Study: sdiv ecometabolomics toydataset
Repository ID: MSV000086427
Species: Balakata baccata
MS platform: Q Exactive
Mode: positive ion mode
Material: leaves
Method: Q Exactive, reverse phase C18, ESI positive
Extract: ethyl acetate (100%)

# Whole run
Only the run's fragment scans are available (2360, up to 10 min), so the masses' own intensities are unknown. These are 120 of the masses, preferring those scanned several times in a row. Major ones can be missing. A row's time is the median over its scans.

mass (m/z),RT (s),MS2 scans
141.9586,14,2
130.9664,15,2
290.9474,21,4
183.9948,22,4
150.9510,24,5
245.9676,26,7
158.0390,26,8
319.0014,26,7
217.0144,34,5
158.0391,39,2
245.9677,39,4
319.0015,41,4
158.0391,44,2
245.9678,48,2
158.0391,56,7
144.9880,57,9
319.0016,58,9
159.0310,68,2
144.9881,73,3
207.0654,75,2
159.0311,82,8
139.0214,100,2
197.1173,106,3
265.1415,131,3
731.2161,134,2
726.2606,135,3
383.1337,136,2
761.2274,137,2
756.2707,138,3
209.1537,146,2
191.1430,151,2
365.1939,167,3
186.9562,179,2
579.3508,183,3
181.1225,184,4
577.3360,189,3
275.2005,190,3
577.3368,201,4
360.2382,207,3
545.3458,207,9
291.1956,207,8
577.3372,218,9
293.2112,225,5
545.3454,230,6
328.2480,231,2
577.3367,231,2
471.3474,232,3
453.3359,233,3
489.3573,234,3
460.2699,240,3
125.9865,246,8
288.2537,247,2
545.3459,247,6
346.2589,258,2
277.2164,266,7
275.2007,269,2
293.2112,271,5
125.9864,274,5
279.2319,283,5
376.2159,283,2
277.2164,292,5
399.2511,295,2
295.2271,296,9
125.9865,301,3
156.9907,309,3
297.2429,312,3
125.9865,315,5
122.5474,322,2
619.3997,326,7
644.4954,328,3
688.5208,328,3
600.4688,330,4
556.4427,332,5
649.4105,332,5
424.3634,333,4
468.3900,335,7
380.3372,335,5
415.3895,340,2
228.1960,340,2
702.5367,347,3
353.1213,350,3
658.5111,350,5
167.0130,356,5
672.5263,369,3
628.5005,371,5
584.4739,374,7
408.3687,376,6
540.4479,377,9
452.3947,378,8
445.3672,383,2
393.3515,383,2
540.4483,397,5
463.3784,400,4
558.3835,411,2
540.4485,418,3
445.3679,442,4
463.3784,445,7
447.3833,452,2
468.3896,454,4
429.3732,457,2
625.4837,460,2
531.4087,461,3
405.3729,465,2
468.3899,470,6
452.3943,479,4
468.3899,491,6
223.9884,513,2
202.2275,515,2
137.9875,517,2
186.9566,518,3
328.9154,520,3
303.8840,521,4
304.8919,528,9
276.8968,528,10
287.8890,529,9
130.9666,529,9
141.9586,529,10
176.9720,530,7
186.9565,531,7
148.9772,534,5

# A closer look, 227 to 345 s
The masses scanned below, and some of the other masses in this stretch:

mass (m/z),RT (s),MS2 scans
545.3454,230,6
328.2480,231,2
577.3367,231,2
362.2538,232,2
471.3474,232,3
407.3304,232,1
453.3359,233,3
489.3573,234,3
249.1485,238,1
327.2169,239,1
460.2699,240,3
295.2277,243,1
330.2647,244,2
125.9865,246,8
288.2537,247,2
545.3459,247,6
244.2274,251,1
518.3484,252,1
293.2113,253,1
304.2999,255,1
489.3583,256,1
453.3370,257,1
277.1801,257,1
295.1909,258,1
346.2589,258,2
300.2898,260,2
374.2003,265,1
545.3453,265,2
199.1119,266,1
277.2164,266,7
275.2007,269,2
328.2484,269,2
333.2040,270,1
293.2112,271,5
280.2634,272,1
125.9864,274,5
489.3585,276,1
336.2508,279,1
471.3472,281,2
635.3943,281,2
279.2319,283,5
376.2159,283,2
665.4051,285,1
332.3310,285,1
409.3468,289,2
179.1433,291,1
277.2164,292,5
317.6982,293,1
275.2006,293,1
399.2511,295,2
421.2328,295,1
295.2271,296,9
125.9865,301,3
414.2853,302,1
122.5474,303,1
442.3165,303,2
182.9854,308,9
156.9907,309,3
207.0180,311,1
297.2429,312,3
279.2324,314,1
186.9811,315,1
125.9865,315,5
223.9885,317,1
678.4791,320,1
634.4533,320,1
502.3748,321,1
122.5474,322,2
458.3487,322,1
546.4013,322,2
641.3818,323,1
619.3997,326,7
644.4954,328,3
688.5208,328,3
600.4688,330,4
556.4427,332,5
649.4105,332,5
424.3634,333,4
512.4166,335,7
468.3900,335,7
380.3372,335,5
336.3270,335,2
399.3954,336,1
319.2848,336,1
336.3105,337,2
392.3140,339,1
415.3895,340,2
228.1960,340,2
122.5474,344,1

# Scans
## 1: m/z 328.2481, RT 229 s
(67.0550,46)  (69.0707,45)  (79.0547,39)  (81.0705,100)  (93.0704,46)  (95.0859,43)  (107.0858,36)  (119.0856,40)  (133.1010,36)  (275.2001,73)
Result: Ion C18H34NO4+, likely [M+NH4]+ of C18H30O4; structure open.
Assigned peaks:
67.0550 C5H7+
69.0707 C5H9+
79.0547 C6H7+
81.0705 C6H9+
93.0704 C7H9+
95.0859 C7H11+
107.0858 C8H11+
119.0856 C9H11+
133.1010 C10H13+
275.2001 C18H27O2+ (2 H2O + NH3 lost)

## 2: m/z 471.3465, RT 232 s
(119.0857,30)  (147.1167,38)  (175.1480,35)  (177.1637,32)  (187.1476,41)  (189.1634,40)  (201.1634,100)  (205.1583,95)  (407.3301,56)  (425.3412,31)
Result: Ion formula C30H47O4+; adduct and structure open. Likely class: Prenol lipids.
Assigned peaks:
119.0857 C9H11+
147.1167 C11H15+
175.1480 C13H19+
177.1637 C13H21+
187.1476 C14H19+
189.1634 C14H21+
201.1634 C15H21+
205.1583 C14H21O+
407.3301 C29H43O+ (CH2O2 + H2O lost)
425.3412 C29H45O2+ (CH2O2 lost)

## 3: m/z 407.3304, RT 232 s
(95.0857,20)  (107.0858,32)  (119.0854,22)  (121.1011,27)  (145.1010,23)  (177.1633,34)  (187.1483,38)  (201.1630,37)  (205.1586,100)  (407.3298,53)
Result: Ion formula C29H43O+; adduct and structure open.
Assigned peaks:
95.0857 C7H11+
107.0858 C8H11+
119.0854 C9H11+
121.1011 C9H13+
145.1010 C11H13+
177.1633 C13H21+
187.1483 C14H19+
201.1630 C15H21+
205.1586 C14H21O+
407.3298 C29H43O+ (precursor)

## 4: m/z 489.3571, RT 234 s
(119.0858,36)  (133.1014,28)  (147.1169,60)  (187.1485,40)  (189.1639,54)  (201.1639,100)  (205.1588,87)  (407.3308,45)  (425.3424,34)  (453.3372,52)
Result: euscaphic acid, CC1CCC2(C(=O)O)CCC3(C)C(=CCC4C5(C)CC(O)C(O)C(C)(C)C5CCC43C)C2C1(C)O or a close isomer (C30H48O5, [M+H]+). Likely class: Prenol lipids.
Candidates for C30H48O5 [M+H]+, with the chance of each:
49% euscaphic acid, CC1CCC2(C(=O)O)CCC3(C)C(=CCC4C5(C)CC(O)C(O)C(C)(C)C5CCC43C)C2C1(C)O
7% arjunic acid, CC1(C)CCC2(C(=O)O)CCC3(C)C(=CCC4C5(C)CC(O)C(O)C(C)(C)C5CCC43C)C2C1O
4% CC(C(=O)O)C1(O)CCC2C3=CCC4C5(C)CC(O)C(O)C(C)(C)C5CCC4(C)C3(C)CCC21C
4% CC1(C)CCC2(C(=O)O)CCC3(C)C(=CCC4C5(C)CC(O)C(O)C(C)(C)C5CCC43C)C2(O)C1
36% none of these
Assigned peaks:
119.0858 C9H11+
133.1014 C10H13+
147.1169 C11H15+
187.1485 C14H19+
189.1639 C14H21+
201.1639 C15H21+
205.1588 C14H21O+
407.3308 C29H43O+
425.3424 C29H45O2+ (CH2O2 + H2O lost)
453.3372 C30H45O3+ (2 H2O lost)

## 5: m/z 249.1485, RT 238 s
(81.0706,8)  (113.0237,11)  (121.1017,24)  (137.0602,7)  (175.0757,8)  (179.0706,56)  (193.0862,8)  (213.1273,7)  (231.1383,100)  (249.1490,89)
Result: Ion C15H21O3+, likely [M+H]+ of C15H20O3; structure open.
Assigned peaks:
81.0706 C6H9+ (C9H12O3 lost)
113.0237 C5H5O3+ (C10H16 lost)
121.1017 C9H13+ (C6H8O3 lost)
137.0602 C8H9O2+ (C7H12O lost)
175.0757 C11H11O2+ (C4H10O lost)
179.0706 C10H11O3+ (C5H10 lost)
193.0862 C11H13O3+ (C4H8 lost)
213.1273 C15H17O+ (2 H2O lost)
231.1383 C15H19O2+ (H2O lost)
249.1490 C15H21O3+ (precursor)

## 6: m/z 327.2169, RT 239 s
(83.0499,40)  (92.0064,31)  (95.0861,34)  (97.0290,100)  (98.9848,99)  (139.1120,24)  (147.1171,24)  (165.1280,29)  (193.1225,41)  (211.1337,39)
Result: Ion formula C18H31O5+; adduct and structure open.
Assigned peaks:
83.0499 C5H7O+
95.0861 C7H11+
97.0290 C5H5O2+
139.1120 C9H15O+ (C9H16O4 lost)
147.1171 C11H15+ (C7H16O5 lost)
165.1280 C11H17O+ (C7H14O4 lost)
193.1225 C12H17O2+ (C6H14O3 lost)
211.1337 C12H19O3+ (C6H12O2 lost)

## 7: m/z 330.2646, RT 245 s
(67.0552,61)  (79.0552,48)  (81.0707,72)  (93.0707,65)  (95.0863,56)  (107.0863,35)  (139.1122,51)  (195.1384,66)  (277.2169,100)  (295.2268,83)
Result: Ion formula C18H36NO4+; adduct and structure open.
Assigned peaks:
67.0552 C5H7+
79.0552 C6H7+
81.0707 C6H9+
93.0707 C7H9+
95.0863 C7H11+
107.0863 C8H11+
139.1122 C9H15O+ (C9H21NO3 lost)
277.2169 C18H29O2+ (2 H2O + NH3 lost)
295.2268 C18H31O3+ (H2O + NH3 lost)

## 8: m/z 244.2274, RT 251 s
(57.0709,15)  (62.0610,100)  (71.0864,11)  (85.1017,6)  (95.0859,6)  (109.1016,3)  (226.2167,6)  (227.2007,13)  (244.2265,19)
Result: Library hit: N-lauroylethanolamine; C14H29NO2; [M+H]+; CCCCCCCCCCCC(=O)NCCO. Lipid shorthand: NAE 12:0. The spectrum does not place double bonds or branches. (Organonitrogen compounds).
Assigned peaks:
57.0709 C4H9+ (C10H21NO2 lost)
62.0610 C2H8NO+ (C12H22O lost)
71.0864 C5H11+ (C9H19NO2 lost)
95.0859 C7H11+
109.1016 C8H13+
226.2167 C14H28NO+ (H2O lost)
227.2007 C14H27O2+ (NH3 lost)
244.2265 C14H30NO2+ (precursor)

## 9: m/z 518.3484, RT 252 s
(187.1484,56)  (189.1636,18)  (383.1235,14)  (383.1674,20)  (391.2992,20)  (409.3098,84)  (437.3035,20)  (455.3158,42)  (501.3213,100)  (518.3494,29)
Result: Ion C30H48NO6+, likely [M+NH4]+ of C30H44O6; structure open.
Assigned peaks:
187.1484 C14H19+
189.1636 C14H21+
391.2992 C28H39O+
409.3098 C28H41O2+ (C2H7NO4 lost)
437.3035 C29H41O3+
455.3158 C29H43O4+ (CH5NO2 lost)
501.3213 C30H45O6+ (NH3 lost)
518.3494 C30H48NO6+ (precursor)

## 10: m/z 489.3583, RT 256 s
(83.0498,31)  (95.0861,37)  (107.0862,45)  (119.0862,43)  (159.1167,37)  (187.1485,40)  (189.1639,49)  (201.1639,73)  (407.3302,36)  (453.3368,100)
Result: Ion formula C30H49O5+; adduct and structure open. Likely class: Prenol lipids.
Assigned peaks:
83.0498 C5H7O+
95.0861 C7H11+
107.0862 C8H11+
119.0862 C9H11+
159.1167 C12H15+
187.1485 C14H19+
189.1639 C14H21+
201.1639 C15H21+
407.3302 C29H43O+
453.3368 C30H45O3+ (2 H2O lost)

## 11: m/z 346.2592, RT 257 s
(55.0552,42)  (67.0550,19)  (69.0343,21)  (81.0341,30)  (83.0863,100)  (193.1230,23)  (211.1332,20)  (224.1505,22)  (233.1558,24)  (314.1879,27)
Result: Ion formula C18H36NO5+; adduct and structure open.
Assigned peaks:
55.0552 C4H7+
67.0550 C5H7+
69.0343 C4H5O+
81.0341 C5H5O+
83.0863 C6H11+
224.1505 C9H22NO5+ (C9H14 lost)

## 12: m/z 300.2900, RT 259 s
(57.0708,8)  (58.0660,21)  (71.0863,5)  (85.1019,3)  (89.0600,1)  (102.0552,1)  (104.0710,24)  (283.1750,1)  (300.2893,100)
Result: Ion formula C18H38NO2+; adduct and structure open.
Candidates, with the chance of each:
6% laurcetium, CCCCCCCCCCCC[N+](C)(C)CC(=O)OCC as [M]+
4% carboxymethyl-dimethyl-tetradecylazanium, CCCCCCCCCCCCCC[N+](C)(C)CC(=O)O as [M+H]+
90% none of these
Assigned peaks:
57.0708 C4H9+
58.0660 C3H8N+
71.0863 C5H11+
85.1019 C6H13+
104.0710 C4H10NO2+ (C14H28 lost)
300.2893 C18H38NO2+ (precursor)

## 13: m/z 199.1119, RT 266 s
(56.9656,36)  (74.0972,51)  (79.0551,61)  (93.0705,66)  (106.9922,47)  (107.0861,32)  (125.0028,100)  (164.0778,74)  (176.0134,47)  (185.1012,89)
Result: By mass alone: 107.0861 C8H11+, 93.0705 C7H9+, 79.0551 C6H7+, 74.0972 C4H12N+.

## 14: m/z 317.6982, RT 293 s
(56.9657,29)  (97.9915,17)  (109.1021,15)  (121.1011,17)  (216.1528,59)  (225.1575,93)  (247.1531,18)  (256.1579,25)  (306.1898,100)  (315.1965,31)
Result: By mass alone: 109.1021 C8H13+.

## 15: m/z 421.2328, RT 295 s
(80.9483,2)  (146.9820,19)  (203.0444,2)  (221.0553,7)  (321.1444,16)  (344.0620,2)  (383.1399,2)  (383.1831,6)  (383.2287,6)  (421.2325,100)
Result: Tentatively Tri(butoxyethyl)phosphate, CCCCOCCOP(=O)(OCCOCCCC)OCCOCCCC (C18H39O7P, [M+Na]+). Likely class: Organic phosphoric acids and derivatives.
Candidates for C18H39O7P [M+Na]+, with the chance of each:
67% Tri(butoxyethyl)phosphate, CCCCOCCOP(=O)(OCCOCCCC)OCCOCCCC
33% none of these
Assigned peaks:
146.9820 C2H5NaO4P+
203.0444 C6H13NaO4P+
221.0553 C6H15NaO5P+
321.1444 C12H27NaO6P+ (C6H12O lost)
421.2325 C18H39NaO7P+ (precursor)

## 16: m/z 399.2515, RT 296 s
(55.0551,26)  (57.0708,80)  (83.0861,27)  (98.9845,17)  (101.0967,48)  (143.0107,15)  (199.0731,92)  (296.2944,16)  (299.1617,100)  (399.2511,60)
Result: Comes out with scan 15, and the two masses fit one molecule, C18H39O7P, as [M+Na]+ there and [M+H]+ here. C18H39O7P, seen as [M+H]+; assigned to Tri(butoxyethyl)phosphate, CCCCOCCOP(=O)(OCCOCCCC)OCCOCCCC. Likely class: Organic phosphoric acids and derivatives.
Candidates for C18H39O7P [M+H]+, with the chance of each:
96% Tri(butoxyethyl)phosphate, CCCCOCCOP(=O)(OCCOCCCC)OCCOCCCC
4% none of these
Assigned peaks:
55.0551 C4H7+
57.0708 C4H9+
83.0861 C6H11+
98.9845 H4O4P+
101.0967 C6H13O+
143.0107 C2H8O5P+
199.0731 C6H16O5P+
299.1617 C12H28O6P+ (C6H12O lost)
399.2511 C18H40O7P+ (precursor)

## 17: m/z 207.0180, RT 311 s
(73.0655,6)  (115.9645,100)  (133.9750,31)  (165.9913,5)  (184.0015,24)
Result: Reads as inorganic or metal-containing ion.

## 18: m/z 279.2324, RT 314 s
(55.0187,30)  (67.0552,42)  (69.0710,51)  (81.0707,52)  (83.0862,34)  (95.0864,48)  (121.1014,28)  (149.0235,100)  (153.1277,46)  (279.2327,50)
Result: Ion formula C18H31O2+; adduct and structure open. Likely class: Fatty Acyls.
Assigned peaks:
55.0187 C3H3O+
67.0552 C5H7+
69.0710 C5H9+
81.0707 C6H9+ (C12H22O2 lost)
83.0862 C6H11+ (C12H20O2 lost)
95.0864 C7H11+ (C11H20O2 lost)
121.1014 C9H13+ (C9H18O2 lost)
153.1277 C10H17O+ (C8H14O lost)
279.2327 C18H31O2+ (precursor)

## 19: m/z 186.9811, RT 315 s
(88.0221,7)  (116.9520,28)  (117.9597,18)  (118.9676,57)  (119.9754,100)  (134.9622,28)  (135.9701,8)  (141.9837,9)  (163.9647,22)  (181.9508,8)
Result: Reads as inorganic or metal-containing ion.

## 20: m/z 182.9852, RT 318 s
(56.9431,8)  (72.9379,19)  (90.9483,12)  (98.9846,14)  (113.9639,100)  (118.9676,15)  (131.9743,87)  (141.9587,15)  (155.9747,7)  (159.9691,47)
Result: Reads as inorganic or metal-containing ion.

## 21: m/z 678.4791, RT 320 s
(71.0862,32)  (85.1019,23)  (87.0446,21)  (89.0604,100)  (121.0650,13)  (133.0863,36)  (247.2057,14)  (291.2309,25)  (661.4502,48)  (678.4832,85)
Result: Ion C35H68NO11+, likely [M+NH4]+ of C35H64O11; structure open. Likely class: Phenol ethers.
Candidates for C35H64O11 [M+NH4]+, with the chance of each:
29% CCCCCCCCCc1ccc(OCCOCCOCCOCCOCCOCCOCCOCCOCCOCCO)cc1
14% CCCCCCC(C)(C)c1ccc(OCCOCCOCCOCCOCCOCCOCCOCCOCCOCCO)cc1
6% CC(C)C(C)CC(C)(C)c1ccc(OCCOCCOCCOCCOCCOCCOCCOCCOCCOCCO)cc1
3% CC(C)CCCCCCc1ccc(OCCOCCOCCOCCOCCOCCOCCOCCOCCOCCO)cc1
48% none of these
Assigned peaks:
71.0862 C5H11+
85.1019 C6H13+
87.0446 C4H7O2+
89.0604 C4H9O2+
121.0650 C8H9O+
133.0863 C6H13O3+
247.2057 C17H27O+
291.2309 C19H31O2+
661.4502 C35H65O11+ (NH3 lost)
678.4832 C35H68NO11+ (precursor)

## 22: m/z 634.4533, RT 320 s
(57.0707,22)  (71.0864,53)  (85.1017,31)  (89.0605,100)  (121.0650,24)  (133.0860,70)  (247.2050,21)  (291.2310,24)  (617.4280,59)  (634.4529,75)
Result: [M+NH4]+ of C33H60O10. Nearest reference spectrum Nonoxynol-9, CCCCCCCCCc1ccc(OCCOCCOCCOCCOCCOCCOCCOCCOCCO)cc1; the fit is partial, so an isomer is as likely. Class: Benzenoids / Phenol ethers.
Assigned peaks:
57.0707 C4H9+
71.0864 C5H11+
85.1017 C6H13+
89.0605 C4H9O2+
121.0650 C8H9O+
133.0860 C6H13O3+
247.2050 C17H27O+
291.2310 C19H31O2+
617.4280 C33H61O10+ (NH3 lost)
634.4529 C33H64NO10+ (precursor)

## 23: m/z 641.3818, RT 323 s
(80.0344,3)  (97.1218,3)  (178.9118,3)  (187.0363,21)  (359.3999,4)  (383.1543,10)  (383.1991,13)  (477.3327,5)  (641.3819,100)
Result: Ion formula probably C39H54NaO6+.
Assigned peaks:
187.0363 C9H8NaO3+
383.1991 C25H28NaO2+
477.3327 C30H46NaO3+ (C9H8O3 lost)
641.3819 C39H54NaO6+ (precursor)

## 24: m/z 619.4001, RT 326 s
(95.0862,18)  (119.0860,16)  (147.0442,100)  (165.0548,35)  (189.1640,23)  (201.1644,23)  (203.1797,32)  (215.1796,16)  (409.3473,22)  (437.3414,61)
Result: [M+H]+ of C39H54O6; a weak lead is 3-O-cis-Coumaroylmaslinic acid, CC1(C)CCC2(C(=O)O)CCC3(C)C(=CCC4C5(C)CC(O)C(OC(=O)C=Cc6ccc(O)cc6)C(C)(C)C5CCC43C)C2C1 or something close to it. Likely class: Prenol lipids.
Candidates for C39H54O6 [M+H]+, with the chance of each:
17% 3-O-cis-Coumaroylmaslinic acid, CC1(C)CCC2(C(=O)O)CCC3(C)C(=CCC4C5(C)CC(O)C(OC(=O)C=Cc6ccc(O)cc6)C(C)(C)C5CCC43C)C2C1
9% CC1CCC2(C(=O)O)CCC3(C)C(=CCC4C5(C)CC(O)C(OC(=O)C=Cc6ccc(O)cc6)C(C)(C)C5CCC43C)C2C1C
74% none of these
Assigned peaks:
95.0862 C7H11+
119.0860 C9H11+
147.0442 C9H7O2+
165.0548 C9H9O3+
189.1640 C14H21+
201.1644 C15H21+
203.1797 C15H23+
215.1796 C16H23+
409.3473 C29H45O+
437.3414 C30H45O2+ (C9H10O4 lost)

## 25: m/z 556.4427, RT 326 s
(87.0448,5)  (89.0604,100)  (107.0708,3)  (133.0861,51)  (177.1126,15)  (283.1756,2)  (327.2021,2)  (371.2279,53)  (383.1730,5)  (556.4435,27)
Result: Ion C28H62NO9+, likely [M+NH4]+ of C28H58O9; structure open. Likely class: Organooxygen compounds.
Candidates for C28H58O9 [M+NH4]+, with the chance of each:
54% Octaethylene glycol monododecyl ether, CCCCCCCCCCCCOCCOCCOCCOCCOCCOCCOCCOCCO
46% none of these
Assigned peaks:
87.0448 C4H7O2+
89.0604 C4H9O2+
133.0861 C6H13O3+
177.1126 C8H17O4+
371.2279 C16H35O9+ (C12H27N lost)
556.4435 C28H62NO9+ (precursor)

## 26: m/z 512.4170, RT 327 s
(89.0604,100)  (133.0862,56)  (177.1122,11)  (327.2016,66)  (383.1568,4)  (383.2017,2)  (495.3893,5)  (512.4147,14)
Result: Ion C26H58NO8+, likely [M+NH4]+ of C26H54O8; structure open. Likely class: Organooxygen compounds.
Assigned peaks:
89.0604 C4H9O2+
133.0862 C6H13O3+
177.1122 C8H17O4+
327.2016 C14H31O8+ (C12H27N lost)
495.3893 C26H55O8+ (NH3 lost)
512.4147 C26H58NO8+ (precursor)

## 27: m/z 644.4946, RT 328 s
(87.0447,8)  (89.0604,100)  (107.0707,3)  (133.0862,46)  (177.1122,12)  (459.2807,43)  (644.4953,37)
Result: Ion C32H70NO11+, likely [M+NH4]+ of C32H66O11; structure open. Likely class: Organooxygen compounds.
Candidates for C32H66O11 [M+NH4]+, with the chance of each:
37% CCCCCCCCCCCCOCCOCCOCCOCCOCCOCCOCCOCCOCCOCCO
6% CC(C)CC(C)CC(CC(C)C)OCCOCCOCCOCCOCCOCCOCCOCCOCCOCCO
4% CCCCCCCCCCC(C)OCCOCCOCCOCCOCCOCCOCCOCCOCCOCCO (in silico)
53% none of these
Assigned peaks:
87.0447 C4H7O2+
89.0604 C4H9O2+
133.0862 C6H13O3+
177.1122 C8H17O4+
459.2807 C20H43O11+ (C12H27N lost)
644.4953 C32H70NO11+ (precursor)

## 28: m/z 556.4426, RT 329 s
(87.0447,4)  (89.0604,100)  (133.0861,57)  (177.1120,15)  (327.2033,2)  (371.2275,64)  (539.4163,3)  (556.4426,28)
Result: Ion C28H62NO9+, likely [M+NH4]+ of C28H58O9; structure open. Likely class: Organooxygen compounds.
Candidates for C28H58O9 [M+NH4]+, with the chance of each:
55% Octaethylene glycol monododecyl ether, CCCCCCCCCCCCOCCOCCOCCOCCOCCOCCOCCOCCO
45% none of these
Assigned peaks:
89.0604 C4H9O2+
133.0861 C6H13O3+
177.1120 C8H17O4+
371.2275 C16H35O9+ (C12H27N lost)
556.4426 C28H62NO9+ (precursor)

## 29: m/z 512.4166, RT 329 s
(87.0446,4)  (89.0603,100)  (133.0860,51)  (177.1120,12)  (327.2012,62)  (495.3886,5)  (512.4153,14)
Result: Ion C26H58NO8+, likely [M+NH4]+ of C26H54O8; structure open. Likely class: Organooxygen compounds.
Assigned peaks:
89.0603 C4H9O2+
133.0860 C6H13O3+
177.1120 C8H17O4+
327.2012 C14H31O8+ (C12H27N lost)
495.3886 C26H55O8+ (NH3 lost)
512.4153 C26H58NO8+ (precursor)

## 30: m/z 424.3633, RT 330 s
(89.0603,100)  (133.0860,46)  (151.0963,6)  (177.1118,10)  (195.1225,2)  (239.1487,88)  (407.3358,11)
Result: Laureth-5, CCCCCCCCCCCCOCCOCCOCCOCCOCCO or a close isomer (C22H46O6, [M+NH4]+). Likely class: Organooxygen compounds.
Candidates for C22H46O6 [M+NH4]+, with the chance of each:
45% Laureth-5, CCCCCCCCCCCCOCCOCCOCCOCCOCCO
55% none of these
Assigned peaks:
151.0963 C6H15O4+
239.1487 C10H23O6+ (C12H27N lost)
407.3358 C22H47O6+ (NH3 lost)

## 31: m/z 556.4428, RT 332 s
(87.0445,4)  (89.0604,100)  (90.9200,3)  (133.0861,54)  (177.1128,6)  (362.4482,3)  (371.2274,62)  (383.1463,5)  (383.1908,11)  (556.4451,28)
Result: Ion C28H62NO9+, likely [M+NH4]+ of C28H58O9; structure open. Likely class: Organooxygen compounds.
Candidates for C28H58O9 [M+NH4]+, with the chance of each:
54% Octaethylene glycol monododecyl ether, CCCCCCCCCCCCOCCOCCOCCOCCOCCOCCOCCOCCO
46% none of these
Assigned peaks:
89.0604 C4H9O2+
133.0861 C6H13O3+
177.1128 C8H17O4+
371.2274 C16H35O9+ (C12H27N lost)
556.4451 C28H62NO9+ (precursor)

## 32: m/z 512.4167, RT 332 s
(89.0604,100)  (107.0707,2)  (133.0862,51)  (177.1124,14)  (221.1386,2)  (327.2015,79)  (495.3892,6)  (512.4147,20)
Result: Ion C26H58NO8+, likely [M+NH4]+ of C26H54O8; structure open. Likely class: Organooxygen compounds.
Assigned peaks:
89.0604 C4H9O2+
133.0862 C6H13O3+
177.1124 C8H17O4+
327.2015 C14H31O8+ (C12H27N lost)
495.3892 C26H55O8+ (NH3 lost)
512.4147 C26H58NO8+ (precursor)

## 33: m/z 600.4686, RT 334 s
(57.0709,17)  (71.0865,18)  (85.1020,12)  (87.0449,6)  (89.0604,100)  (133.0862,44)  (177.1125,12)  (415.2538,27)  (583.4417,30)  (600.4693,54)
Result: [M+NH4]+, C30H62O10, CCCCCCCCCCCCOCCOCCOCCOCCOCCOCCOCCOCCOCCO, Polidocanol [level 2] Chain isomers are possible. Belongs to Organooxygen compounds.
Assigned peaks:
57.0709 C4H9+
71.0865 C5H11+
85.1020 C6H13+
89.0604 C4H9O2+
133.0862 C6H13O3+
177.1125 C8H17O4+
583.4417 C30H63O10+ (NH3 lost)
600.4693 C30H66NO10+ (precursor)

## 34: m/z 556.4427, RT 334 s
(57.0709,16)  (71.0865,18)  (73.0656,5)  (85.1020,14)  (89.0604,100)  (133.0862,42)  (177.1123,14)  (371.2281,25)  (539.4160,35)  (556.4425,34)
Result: [M+NH4]+ of C28H58O9; a weak lead is Octaethylene glycol monododecyl ether, CCCCCCCCCCCCOCCOCCOCCOCCOCCOCCOCCOCCO or something close to it. Likely class: Organooxygen compounds.
Assigned peaks:
57.0709 C4H9+
71.0865 C5H11+
73.0656 C4H9O+
85.1020 C6H13+
89.0604 C4H9O2+
133.0862 C6H13O3+
177.1123 C8H17O4+
371.2281 C16H35O9+ (C12H27N lost)
539.4160 C28H59O9+ (NH3 lost)
556.4425 C28H62NO9+ (precursor)

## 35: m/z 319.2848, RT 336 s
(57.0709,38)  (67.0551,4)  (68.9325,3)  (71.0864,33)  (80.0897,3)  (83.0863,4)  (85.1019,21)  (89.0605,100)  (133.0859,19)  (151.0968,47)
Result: Putatively Triethylene Glycol Monododecyl Ether (C18H38O4, [M+H]+): C(COCCOCCO)OCCCCCCCCCCCC The spectrum does not place double bonds or branches.
Assigned peaks:
57.0709 C4H9+
71.0864 C5H11+
85.1019 C6H13+
151.0968 C6H15O4+ (C12H24 lost)

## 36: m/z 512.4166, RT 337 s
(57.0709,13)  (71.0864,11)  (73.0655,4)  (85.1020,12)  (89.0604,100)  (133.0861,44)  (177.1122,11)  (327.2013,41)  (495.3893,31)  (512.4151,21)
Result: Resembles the [M+NH4]+ spectrum of Polidocanol (CCCCCCCCCCCCOCCOCCOCCOCCOCCOCCOCCOCCOCCO, m/z 600.4681); the precursor differs by -C4H8O2. That gives C26H54O8 ([M+NH4]+). The formula is firmer than the structure.
Assigned peaks:
57.0709 C4H9+
71.0864 C5H11+
73.0655 C4H9O+
85.1020 C6H13+
89.0604 C4H9O2+
133.0861 C6H13O3+
177.1122 C8H17O4+
327.2013 C14H31O8+ (C12H27N lost)
495.3893 C26H55O8+ (NH3 lost)
512.4151 C26H58NO8+ (precursor)

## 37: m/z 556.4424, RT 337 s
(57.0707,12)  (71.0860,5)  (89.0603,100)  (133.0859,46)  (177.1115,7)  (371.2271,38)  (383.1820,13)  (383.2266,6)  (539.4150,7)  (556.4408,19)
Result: Ion C28H62NO9+, likely [M+NH4]+ of C28H58O9; structure open. Likely class: Organooxygen compounds.
Candidates for C28H58O9 [M+NH4]+, with the chance of each:
53% Octaethylene glycol monododecyl ether, CCCCCCCCCCCCOCCOCCOCCOCCOCCOCCOCCOCCO
47% none of these
Assigned peaks:
57.0707 C4H9+
71.0860 C5H11+
89.0603 C4H9O2+
133.0859 C6H13O3+
177.1115 C8H17O4+
371.2271 C16H35O9+ (C12H27N lost)
539.4150 C28H59O9+ (NH3 lost)
556.4408 C28H62NO9+ (precursor)

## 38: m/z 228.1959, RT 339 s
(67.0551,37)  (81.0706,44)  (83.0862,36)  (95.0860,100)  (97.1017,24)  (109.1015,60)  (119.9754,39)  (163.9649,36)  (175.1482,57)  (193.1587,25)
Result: Ion formula C13H26NO2+; adduct and structure open. Likely class: Fatty Acyls.
Assigned peaks:
67.0551 C5H7+ (C8H19NO2 lost)
81.0706 C6H9+ (C7H17NO2 lost)
83.0862 C6H11+ (C7H15NO2 lost)
95.0860 C7H11+ (C6H15NO2 lost)
97.1017 C7H13+ (C6H13NO2 lost)
109.1015 C8H13+ (C5H13NO2 lost)
175.1482 C13H19+ (2 H2O + NH3 lost)
193.1587 C13H21O+ (H2O + NH3 lost)

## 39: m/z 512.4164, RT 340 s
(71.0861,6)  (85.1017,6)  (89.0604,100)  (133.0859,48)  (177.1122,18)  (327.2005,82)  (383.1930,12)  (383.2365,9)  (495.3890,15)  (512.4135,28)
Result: Ion C26H58NO8+, likely [M+NH4]+ of C26H54O8; structure open. Likely class: Organooxygen compounds.
Assigned peaks:
71.0861 C5H11+
85.1017 C6H13+
89.0604 C4H9O2+
133.0859 C6H13O3+
177.1122 C8H17O4+
327.2005 C14H31O8+ (C12H27N lost)
495.3890 C26H55O8+ (NH3 lost)
512.4135 C26H58NO8+ (precursor)

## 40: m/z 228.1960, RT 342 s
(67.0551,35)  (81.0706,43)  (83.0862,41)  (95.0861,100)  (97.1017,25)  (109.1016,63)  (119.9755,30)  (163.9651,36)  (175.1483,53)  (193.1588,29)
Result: Ion formula C13H26NO2+; adduct and structure open. Likely class: Fatty Acyls.
Assigned peaks:
67.0551 C5H7+ (C8H19NO2 lost)
81.0706 C6H9+ (C7H17NO2 lost)
83.0862 C6H11+ (C7H15NO2 lost)
95.0861 C7H11+ (C6H15NO2 lost)
97.1017 C7H13+ (C6H13NO2 lost)
109.1016 C8H13+ (C5H13NO2 lost)
175.1483 C13H19+ (2 H2O + NH3 lost)
193.1588 C13H21O+ (H2O + NH3 lost)

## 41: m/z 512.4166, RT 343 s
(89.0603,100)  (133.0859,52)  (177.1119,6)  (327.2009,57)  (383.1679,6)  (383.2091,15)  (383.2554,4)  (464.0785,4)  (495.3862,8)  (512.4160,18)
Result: Ion C26H58NO8+, likely [M+NH4]+ of C26H54O8; structure open. Likely class: Organooxygen compounds.
Assigned peaks:
89.0603 C4H9O2+
133.0859 C6H13O3+
177.1119 C8H17O4+
327.2009 C14H31O8+ (C12H27N lost)
512.4160 C26H58NO8+ (precursor)

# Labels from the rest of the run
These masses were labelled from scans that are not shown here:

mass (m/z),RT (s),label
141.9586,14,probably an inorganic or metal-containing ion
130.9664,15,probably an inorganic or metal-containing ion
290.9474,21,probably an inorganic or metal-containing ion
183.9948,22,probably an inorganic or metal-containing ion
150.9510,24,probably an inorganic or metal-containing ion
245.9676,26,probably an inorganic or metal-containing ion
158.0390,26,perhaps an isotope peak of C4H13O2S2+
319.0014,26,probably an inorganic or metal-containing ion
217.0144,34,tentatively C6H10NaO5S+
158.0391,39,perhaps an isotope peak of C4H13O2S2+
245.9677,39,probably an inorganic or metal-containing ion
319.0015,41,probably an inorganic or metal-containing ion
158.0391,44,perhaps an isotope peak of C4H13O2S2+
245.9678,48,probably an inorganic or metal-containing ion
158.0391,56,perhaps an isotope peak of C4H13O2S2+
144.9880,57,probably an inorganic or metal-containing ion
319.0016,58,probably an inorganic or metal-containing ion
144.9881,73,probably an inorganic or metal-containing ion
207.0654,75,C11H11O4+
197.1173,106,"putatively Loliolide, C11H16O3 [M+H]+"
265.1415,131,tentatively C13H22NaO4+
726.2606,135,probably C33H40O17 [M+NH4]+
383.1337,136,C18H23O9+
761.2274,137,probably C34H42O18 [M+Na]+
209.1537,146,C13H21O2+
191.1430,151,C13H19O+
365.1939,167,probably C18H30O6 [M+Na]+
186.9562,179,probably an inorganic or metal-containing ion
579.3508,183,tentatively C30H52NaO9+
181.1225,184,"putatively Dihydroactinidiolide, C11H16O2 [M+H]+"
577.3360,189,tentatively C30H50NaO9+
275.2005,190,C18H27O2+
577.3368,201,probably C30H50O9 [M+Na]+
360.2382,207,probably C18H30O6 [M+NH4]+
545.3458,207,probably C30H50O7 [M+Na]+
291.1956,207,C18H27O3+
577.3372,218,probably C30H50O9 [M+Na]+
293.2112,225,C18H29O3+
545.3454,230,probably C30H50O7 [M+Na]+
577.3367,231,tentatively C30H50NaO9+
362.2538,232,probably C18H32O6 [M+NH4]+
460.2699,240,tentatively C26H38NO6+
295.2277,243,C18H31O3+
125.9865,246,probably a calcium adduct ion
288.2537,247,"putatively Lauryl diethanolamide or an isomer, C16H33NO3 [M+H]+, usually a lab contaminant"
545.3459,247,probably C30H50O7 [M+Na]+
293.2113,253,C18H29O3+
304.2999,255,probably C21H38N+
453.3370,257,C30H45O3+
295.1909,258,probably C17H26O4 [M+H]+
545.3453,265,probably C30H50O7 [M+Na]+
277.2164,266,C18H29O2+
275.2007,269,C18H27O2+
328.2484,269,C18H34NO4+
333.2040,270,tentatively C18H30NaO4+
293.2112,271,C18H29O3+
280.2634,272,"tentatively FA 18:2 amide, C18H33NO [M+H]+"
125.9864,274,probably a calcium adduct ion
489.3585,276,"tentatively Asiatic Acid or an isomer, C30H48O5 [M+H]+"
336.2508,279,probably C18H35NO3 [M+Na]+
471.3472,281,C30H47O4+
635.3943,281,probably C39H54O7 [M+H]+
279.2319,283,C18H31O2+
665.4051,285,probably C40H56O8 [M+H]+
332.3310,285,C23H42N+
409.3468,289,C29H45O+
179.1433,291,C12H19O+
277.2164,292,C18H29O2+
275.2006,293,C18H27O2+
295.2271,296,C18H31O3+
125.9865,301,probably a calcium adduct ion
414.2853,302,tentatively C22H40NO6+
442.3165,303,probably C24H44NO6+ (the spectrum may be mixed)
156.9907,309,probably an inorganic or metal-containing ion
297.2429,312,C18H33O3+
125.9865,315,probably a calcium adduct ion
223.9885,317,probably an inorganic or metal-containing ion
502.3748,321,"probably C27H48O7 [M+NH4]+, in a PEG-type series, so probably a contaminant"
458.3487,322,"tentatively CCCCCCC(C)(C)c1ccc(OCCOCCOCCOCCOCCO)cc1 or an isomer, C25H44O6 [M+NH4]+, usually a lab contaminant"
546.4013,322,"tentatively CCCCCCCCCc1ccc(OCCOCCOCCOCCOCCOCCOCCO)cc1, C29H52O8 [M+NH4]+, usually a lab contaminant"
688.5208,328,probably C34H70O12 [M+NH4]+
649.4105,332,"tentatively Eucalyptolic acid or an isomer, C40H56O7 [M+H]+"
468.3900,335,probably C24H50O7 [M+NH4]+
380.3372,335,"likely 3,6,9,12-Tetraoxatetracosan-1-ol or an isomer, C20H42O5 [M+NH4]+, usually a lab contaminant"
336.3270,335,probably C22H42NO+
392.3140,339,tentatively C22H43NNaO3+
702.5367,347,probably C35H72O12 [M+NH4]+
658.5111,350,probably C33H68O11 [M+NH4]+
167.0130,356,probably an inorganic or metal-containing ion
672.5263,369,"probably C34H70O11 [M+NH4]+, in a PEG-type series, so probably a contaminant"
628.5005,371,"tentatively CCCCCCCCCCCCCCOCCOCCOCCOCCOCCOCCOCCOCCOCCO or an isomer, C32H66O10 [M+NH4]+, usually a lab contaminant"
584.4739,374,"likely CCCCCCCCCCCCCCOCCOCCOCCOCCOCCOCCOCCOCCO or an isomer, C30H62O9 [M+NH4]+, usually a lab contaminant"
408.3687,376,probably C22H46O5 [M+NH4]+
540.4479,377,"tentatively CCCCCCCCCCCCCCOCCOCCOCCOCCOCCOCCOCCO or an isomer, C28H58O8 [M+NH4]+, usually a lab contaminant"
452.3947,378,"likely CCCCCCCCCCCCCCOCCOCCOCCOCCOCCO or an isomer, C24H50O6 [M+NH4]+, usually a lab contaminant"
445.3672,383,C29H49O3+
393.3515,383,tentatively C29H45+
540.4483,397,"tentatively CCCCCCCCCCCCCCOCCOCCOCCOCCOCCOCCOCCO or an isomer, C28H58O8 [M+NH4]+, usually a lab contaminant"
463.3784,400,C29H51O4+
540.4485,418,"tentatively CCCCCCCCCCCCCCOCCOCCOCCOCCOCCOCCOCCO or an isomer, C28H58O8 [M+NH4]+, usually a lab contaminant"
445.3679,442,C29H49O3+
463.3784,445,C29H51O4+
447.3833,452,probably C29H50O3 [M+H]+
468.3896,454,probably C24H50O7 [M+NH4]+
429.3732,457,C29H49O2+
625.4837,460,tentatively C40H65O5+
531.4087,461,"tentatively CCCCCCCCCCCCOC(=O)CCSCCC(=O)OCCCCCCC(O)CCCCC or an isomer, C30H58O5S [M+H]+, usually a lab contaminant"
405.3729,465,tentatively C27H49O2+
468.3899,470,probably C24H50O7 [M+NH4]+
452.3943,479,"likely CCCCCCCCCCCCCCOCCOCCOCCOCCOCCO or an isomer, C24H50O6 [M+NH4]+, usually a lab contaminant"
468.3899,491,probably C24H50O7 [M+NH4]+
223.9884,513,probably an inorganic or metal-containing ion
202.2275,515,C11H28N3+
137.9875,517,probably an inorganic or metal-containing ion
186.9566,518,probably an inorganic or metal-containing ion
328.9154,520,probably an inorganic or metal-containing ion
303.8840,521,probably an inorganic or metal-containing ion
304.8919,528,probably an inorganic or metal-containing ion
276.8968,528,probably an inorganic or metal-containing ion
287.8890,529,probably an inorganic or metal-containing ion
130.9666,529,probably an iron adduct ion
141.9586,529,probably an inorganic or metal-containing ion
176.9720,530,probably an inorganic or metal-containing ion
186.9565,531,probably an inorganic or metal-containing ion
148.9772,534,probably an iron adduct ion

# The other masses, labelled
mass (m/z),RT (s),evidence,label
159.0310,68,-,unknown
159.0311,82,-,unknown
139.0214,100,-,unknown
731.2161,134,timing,probably [M+Na]+ of the molecule that gives 726.2606 (C33H40O17)
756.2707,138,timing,probably [M+NH4]+ of the molecule that gives 761.2274 (C34H42O18)
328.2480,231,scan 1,probably C18H30O4 [M+NH4]+
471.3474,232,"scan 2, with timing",probably [M+H-H2O]+ of the molecule that gives 489.3573 (euscaphic acid or an isomer)
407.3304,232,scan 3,C29H43O+
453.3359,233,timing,probably [M+H-2H2O]+ of the molecule that gives 489.3573 (euscaphic acid or an isomer)
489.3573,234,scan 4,"euscaphic acid or an isomer, C30H48O5 [M+H]+"
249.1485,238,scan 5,probably C15H20O3 [M+H]+
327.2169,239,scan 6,C18H31O5+
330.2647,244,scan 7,C18H36NO4+
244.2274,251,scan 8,"putatively N-lauroylethanolamine or an isomer, C14H29NO2 [M+H]+"
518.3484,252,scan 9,probably C30H44O6 [M+NH4]+
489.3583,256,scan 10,C30H49O5+
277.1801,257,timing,probably [M+H-H2O]+ of the molecule that gives 295.1909 (C17H26O4)
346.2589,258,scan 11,C18H36NO5+
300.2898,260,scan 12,C18H38NO2+
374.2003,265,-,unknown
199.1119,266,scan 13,unknown
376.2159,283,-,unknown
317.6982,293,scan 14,unknown
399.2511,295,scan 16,"Tri(butoxyethyl)phosphate, C18H39O7P [M+H]+, usually a lab contaminant"
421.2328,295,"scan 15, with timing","probably [M+Na]+ of the molecule that gives 399.2511 (Tri(butoxyethyl)phosphate), usually a lab contaminant"
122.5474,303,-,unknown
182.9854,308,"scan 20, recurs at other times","probably an inorganic or metal-containing ion (perhaps background, or a peak's tail)"
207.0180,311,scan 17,probably an inorganic or metal-containing ion
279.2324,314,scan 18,C18H31O2+
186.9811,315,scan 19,probably an inorganic or metal-containing ion
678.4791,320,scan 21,"probably C35H64O11 [M+NH4]+, in a PEG-type series, so probably a contaminant"
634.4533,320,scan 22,"tentatively Nonoxynol-9 or an isomer, C33H60O10 [M+NH4]+, usually a lab contaminant"
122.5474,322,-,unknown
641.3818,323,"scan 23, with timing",probably [M+Na]+ of the molecule that gives 619.3997 (tentatively 3-O-cis-Coumaroylmaslinic acid or an isomer)
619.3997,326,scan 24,"tentatively 3-O-cis-Coumaroylmaslinic acid or an isomer, C39H54O6 [M+H]+"
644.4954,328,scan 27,probably C32H66O11 [M+NH4]+
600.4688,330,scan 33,"putatively Polidocanol or an isomer, C30H62O10 [M+NH4]+, usually a lab contaminant"
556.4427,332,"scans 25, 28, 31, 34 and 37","tentatively Octaethylene glycol monododecyl ether or an isomer, C28H58O9 [M+NH4]+, usually a lab contaminant"
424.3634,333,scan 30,"Laureth-5 or an isomer, C22H46O6 [M+NH4]+, usually a lab contaminant"
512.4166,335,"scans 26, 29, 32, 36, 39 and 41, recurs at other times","probably C26H54O8 [M+NH4]+ (perhaps background, or a peak's tail)"
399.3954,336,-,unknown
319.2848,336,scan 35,"putatively Triethylene Glycol Monododecyl Ether or an isomer, C18H38O4 [M+H]+, usually a lab contaminant"
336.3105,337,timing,"probably [M+NH4]+ of the molecule that gives 319.2848 (putatively Triethylene Glycol Monododecyl Ether or an isomer), usually a lab contaminant"
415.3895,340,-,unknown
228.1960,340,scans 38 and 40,C13H26NO2+
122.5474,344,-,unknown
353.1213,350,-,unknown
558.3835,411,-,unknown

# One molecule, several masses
- At 135 s, 2 masses probably come from one molecule, C33H40O17: 726.2606 [M+NH4]+ and 731.2161 [M+Na]+.
- At 137 s, 2 masses probably come from one molecule, C34H42O18: 761.2274 [M+Na]+ and 756.2707 [M+NH4]+.
- At 234 s, 3 masses probably come from one molecule, euscaphic acid or an isomer (C30H48O5): 489.3573 [M+H]+, 471.3474 [M+H-H2O]+ and 453.3359 [M+H-2H2O]+.
- At 258 s, 2 masses probably come from one molecule, C17H26O4: 295.1909 [M+H]+ and 277.1801 [M+H-H2O]+.
- At 295 s, 2 masses probably come from one molecule, Tri(butoxyethyl)phosphate (C18H39O7P), usually a lab contaminant: 399.2511 [M+H]+ and 421.2328 [M+Na]+.
- At 326 s, 2 masses probably come from one molecule, tentatively 3-O-cis-Coumaroylmaslinic acid or an isomer (C39H54O6): 619.3997 [M+H]+ and 641.3818 [M+Na]+.
- At 336 s, 2 masses probably come from one molecule, putatively Triethylene Glycol Monododecyl Ether or an isomer (C18H38O4), usually a lab contaminant: 319.2848 [M+H]+ and 336.3105 [M+NH4]+.